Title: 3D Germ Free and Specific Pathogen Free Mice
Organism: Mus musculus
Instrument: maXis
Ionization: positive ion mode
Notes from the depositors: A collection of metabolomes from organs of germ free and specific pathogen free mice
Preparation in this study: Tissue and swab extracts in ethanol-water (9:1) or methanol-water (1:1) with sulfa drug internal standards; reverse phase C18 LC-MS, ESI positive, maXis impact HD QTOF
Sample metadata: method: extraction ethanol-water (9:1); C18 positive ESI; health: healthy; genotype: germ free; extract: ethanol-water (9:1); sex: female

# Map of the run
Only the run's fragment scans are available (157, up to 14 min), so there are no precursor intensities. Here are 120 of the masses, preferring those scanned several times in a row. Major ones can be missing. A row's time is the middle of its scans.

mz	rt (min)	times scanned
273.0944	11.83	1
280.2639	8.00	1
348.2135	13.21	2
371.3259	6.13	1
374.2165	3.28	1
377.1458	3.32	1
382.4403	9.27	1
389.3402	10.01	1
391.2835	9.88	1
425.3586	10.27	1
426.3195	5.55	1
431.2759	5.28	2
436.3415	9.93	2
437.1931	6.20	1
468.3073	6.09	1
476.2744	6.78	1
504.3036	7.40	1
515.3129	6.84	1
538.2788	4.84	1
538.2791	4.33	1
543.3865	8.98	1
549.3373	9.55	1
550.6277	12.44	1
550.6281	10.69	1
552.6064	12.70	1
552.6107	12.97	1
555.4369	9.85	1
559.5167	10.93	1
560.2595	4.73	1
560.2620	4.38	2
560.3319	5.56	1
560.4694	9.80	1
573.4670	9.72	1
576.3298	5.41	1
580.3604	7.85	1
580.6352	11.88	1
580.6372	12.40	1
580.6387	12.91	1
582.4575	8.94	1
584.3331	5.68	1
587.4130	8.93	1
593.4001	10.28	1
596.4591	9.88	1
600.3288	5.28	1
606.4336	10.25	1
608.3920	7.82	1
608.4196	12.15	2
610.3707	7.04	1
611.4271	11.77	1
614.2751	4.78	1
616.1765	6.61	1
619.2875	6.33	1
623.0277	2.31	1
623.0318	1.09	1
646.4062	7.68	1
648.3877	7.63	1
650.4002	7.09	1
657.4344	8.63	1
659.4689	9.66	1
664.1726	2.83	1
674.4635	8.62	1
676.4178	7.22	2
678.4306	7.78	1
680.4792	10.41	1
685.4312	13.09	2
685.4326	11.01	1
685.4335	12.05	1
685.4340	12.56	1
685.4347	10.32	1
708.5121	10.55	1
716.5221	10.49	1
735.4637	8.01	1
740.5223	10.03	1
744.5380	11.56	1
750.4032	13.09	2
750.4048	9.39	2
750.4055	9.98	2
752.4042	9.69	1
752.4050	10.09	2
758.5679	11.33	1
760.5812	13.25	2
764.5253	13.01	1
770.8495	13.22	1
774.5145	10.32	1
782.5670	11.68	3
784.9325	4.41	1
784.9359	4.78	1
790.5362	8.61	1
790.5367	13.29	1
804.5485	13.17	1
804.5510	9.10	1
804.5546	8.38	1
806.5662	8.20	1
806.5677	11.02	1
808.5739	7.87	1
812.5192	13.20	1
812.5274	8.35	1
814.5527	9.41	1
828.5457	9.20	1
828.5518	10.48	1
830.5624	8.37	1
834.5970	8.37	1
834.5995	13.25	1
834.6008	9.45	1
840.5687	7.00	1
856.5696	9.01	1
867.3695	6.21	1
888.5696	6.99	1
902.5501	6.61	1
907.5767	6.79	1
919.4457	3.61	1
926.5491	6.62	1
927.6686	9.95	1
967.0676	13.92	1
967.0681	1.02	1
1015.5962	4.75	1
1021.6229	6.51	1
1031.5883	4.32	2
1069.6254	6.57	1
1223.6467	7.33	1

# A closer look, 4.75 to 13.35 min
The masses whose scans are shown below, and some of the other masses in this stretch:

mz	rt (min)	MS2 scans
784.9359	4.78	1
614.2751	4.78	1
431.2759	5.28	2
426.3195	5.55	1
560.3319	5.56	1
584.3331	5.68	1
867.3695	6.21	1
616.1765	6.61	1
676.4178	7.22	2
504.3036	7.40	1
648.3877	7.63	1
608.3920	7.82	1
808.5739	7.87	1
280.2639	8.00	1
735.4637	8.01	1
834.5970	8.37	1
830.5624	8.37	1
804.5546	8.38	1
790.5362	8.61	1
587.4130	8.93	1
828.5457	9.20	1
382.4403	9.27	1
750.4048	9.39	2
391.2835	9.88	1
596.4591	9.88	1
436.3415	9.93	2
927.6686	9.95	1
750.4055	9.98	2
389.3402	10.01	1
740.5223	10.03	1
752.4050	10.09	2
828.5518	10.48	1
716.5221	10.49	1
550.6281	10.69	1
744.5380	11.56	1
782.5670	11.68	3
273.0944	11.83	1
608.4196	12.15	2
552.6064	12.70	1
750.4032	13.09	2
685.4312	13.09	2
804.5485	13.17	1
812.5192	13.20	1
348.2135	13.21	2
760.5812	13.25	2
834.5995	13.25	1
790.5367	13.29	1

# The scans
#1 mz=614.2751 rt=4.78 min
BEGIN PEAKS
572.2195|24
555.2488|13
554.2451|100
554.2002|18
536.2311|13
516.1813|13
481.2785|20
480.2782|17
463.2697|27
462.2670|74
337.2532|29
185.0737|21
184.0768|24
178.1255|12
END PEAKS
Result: Losses from the precursor: C6H6 to 536.2311. No formula scored well. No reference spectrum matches.

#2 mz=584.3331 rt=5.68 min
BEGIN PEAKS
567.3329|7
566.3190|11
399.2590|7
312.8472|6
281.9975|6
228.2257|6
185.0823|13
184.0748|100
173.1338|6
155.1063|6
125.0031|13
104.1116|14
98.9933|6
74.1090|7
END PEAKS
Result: Composition C30H51NO8P+; not identified further. Likely class: Glycerophospholipids.
Peak assignments: 184.0748: C12H10NO+ | 155.1063: C9H15O2+

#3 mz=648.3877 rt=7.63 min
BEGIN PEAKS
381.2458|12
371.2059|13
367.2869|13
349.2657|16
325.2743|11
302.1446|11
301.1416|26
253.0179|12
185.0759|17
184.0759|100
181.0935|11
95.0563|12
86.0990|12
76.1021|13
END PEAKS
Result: Best ion formula, uncertain: C32H59NO10P+. Likely class: Glycerophospholipids.
Peak assignments: 371.2059: C19H31O7+ | 325.2743: C20H37O3+ | 184.0759: C12H10NO+

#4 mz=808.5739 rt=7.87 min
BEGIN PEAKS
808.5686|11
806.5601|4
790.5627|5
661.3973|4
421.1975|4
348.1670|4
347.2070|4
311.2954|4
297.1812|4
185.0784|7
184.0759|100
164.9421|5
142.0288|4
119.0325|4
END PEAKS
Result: Best ion formula, uncertain: C42H83NO11P+. This scan alone may not settle the call.
Possible structures (probability): CCCCCCCCCCCCCCCC(=O)OCC(COP(=O)([O-])OCC[N+](C)(C)C)OC(=O)CCCCCCCC1OOC(CCCCCCCC)O1 as [M+H]+ (0.24) | CCCCCCCCCCCCCCCC(=O)OCC(COP(=O)(O)OCC[N+](C)(C)C)OC(=O)CCCCCCCC1OOOC1CCCCCCCC as [M]+ (0.03) | not listed (0.73)
Peak assignments: 808.5686: C42H83NO11P+ (precursor) | 790.5627: C42H81NO10P+ | 184.0759: C12H10NO+

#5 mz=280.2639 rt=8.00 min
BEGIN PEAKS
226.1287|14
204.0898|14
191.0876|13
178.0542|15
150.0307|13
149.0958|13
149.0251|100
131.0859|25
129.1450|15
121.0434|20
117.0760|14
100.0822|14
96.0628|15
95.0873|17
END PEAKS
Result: Best ion formula, uncertain: C18H34NO+. This scan alone may not settle the call. Some main peaks are unassigned, so the spectrum may be mixed.

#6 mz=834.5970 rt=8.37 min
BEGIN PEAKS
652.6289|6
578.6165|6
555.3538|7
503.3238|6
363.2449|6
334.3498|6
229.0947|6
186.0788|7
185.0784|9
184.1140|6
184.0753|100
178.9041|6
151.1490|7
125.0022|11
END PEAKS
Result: Ion C48H85NO8P+, likely [M+H]+ of C48H84NO8P; structure open. Likely class: Glycerophospholipids.
Peak assignments: 184.0753: C12H10NO+ | 151.1490: C11H19+

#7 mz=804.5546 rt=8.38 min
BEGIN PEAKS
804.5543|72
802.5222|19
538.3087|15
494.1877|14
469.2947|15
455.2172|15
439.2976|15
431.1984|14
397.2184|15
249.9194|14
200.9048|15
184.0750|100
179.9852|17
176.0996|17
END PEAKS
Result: PC 38:7, C46H78NO8P, [M+H]+; phosphatidylcholine by its class-specific fragments. Only the total of carbons and double bonds is known.
Peak assignments: 804.5543: C46H79NO8P+ (precursor) | 538.3087: C29H47O7P+• | 455.2172: C23H36O7P+ | 397.2184: C28H29O2+ | 184.0750: C12H10NO+

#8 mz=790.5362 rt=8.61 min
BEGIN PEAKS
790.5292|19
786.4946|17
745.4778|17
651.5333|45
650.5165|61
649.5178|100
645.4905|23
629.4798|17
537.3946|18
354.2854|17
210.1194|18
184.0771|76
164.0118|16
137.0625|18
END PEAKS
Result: Best ion formula, uncertain: C45H77NO8P+.

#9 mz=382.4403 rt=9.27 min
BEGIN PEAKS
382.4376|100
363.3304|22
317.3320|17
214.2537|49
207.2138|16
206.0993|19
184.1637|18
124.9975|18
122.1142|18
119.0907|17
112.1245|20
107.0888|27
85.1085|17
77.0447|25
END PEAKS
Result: No formula scored well. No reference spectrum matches.

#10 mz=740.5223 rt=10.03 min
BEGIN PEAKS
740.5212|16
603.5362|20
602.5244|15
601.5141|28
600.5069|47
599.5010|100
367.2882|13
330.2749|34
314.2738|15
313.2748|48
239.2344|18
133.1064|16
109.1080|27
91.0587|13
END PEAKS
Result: Composition C41H75NO8P+; not identified further. Likely class: Glycerophospholipids.
Peak assignments: 740.5212: C41H75NO8P+ (precursor) | 603.5362: C39H71O4+ | 599.5010: C39H67O4+ | 367.2882: C25H37NO+• | 313.2748: C19H37O3+

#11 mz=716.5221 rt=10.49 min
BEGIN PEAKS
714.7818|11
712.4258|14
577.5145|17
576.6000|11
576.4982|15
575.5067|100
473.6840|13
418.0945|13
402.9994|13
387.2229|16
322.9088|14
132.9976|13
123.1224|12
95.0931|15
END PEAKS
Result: Fragments are those of a phosphatidylethanolamine. Mass fits PE 34:2, C39H74NO8P, as [M+H]+.
Peak assignments: 576.4982: C36H66NO4+ | 575.5067: C37H67O4+

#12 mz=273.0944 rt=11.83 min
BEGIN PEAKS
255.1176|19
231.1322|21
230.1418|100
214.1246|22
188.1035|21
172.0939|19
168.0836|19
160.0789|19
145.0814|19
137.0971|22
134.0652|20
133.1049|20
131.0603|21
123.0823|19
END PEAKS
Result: Low-mass fragments fit 131.0603 C8H7N2+. No formula scored well. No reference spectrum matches.

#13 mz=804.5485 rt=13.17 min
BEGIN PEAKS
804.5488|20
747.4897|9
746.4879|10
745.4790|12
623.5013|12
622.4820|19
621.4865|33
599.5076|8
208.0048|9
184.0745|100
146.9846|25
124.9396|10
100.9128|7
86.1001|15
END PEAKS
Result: Composition C44H80NNaO8P+; not identified further. Likely class: Glycerophospholipids.
Peak assignments: 804.5488: C44H80NNaO8P+ (precursor) | 747.4897: C41H73NaO8P+ | 746.4879: C41H72NaO8P+• | 745.4790: C41H71NaO8P+ | 184.0745: C5H15NO4P+ | 146.9846: C4H4O4P+

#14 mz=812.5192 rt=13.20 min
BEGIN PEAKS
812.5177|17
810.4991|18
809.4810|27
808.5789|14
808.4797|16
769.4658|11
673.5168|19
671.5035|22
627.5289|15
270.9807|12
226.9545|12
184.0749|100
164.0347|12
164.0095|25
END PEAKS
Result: The ion is best explained as C47H75NO8P+.
Peak assignments: 812.5177: C47H75NO8P+ (precursor) | 769.4658: C44H68NO8P+• | 673.5168: C45H69O4+ | 671.5035: C45H67O4+ | 184.0749: C12H10NO+ | 164.0347: C8H6NO3+

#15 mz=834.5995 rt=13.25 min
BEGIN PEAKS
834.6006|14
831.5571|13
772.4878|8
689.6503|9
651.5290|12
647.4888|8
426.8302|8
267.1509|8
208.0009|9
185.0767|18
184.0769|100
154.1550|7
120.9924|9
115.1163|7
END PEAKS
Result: Composition C48H85NO8P+; not identified further.

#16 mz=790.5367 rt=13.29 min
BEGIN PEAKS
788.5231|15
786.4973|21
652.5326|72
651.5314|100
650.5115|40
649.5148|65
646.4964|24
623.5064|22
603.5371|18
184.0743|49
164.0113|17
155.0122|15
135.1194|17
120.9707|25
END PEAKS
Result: Best ion formula, uncertain: C45H77NO8P+.

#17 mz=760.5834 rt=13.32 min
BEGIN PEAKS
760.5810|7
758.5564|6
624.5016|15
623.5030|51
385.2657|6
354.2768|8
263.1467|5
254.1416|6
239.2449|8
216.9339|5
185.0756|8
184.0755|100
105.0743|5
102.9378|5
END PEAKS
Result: Likely the lipid PC 34:1 (C42H82NO8P, [M+H]+).
Peak assignments: 760.5810: C42H83NO8P+ (precursor) | 624.5016: C40H66NO4+ | 354.2768: C17H41NO4P+ | 184.0755: C12H10NO+

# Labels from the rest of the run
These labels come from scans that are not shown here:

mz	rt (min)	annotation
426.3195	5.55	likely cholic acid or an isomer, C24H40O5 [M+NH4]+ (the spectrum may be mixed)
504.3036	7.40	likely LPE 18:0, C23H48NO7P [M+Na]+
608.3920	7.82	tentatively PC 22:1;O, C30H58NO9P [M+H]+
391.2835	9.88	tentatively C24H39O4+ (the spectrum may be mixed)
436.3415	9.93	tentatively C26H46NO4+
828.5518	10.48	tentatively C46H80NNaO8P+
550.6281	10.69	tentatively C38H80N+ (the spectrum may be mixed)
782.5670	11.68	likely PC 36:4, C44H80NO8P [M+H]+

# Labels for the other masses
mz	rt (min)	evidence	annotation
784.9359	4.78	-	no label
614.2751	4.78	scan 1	no label
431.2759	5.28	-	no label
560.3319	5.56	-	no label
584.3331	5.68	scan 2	C30H51NO8P+
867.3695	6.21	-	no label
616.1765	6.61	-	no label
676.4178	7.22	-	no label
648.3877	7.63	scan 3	tentatively C32H59NO10P+
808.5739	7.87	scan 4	tentatively C42H83NO11P+
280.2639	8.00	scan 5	tentatively C18H34NO+ (the spectrum may be mixed)
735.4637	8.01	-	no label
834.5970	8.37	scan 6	probably C48H84NO8P [M+H]+
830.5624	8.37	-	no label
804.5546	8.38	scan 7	PC 38:7, C46H78NO8P [M+H]+
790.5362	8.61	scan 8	tentatively C45H77NO8P+
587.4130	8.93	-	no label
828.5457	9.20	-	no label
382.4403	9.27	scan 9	no label
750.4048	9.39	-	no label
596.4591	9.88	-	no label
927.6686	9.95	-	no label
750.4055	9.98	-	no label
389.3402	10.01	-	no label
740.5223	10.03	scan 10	C41H75NO8P+
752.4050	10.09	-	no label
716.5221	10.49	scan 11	PE 34:2, C39H74NO8P [M+H]+
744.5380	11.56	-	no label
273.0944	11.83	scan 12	no label
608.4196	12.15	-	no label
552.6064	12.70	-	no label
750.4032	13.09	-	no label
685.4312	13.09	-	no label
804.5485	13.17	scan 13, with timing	C44H80NNaO8P+, though it may just be [M+2Na-H]+ of the molecule that gives 760.5812 (likely PC 34:1)
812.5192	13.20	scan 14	C47H75NO8P+
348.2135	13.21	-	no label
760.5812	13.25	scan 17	likely PC 34:1, C42H82NO8P [M+H]+
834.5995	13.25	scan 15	probably C48H85NO8P+
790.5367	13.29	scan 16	tentatively C45H77NO8P+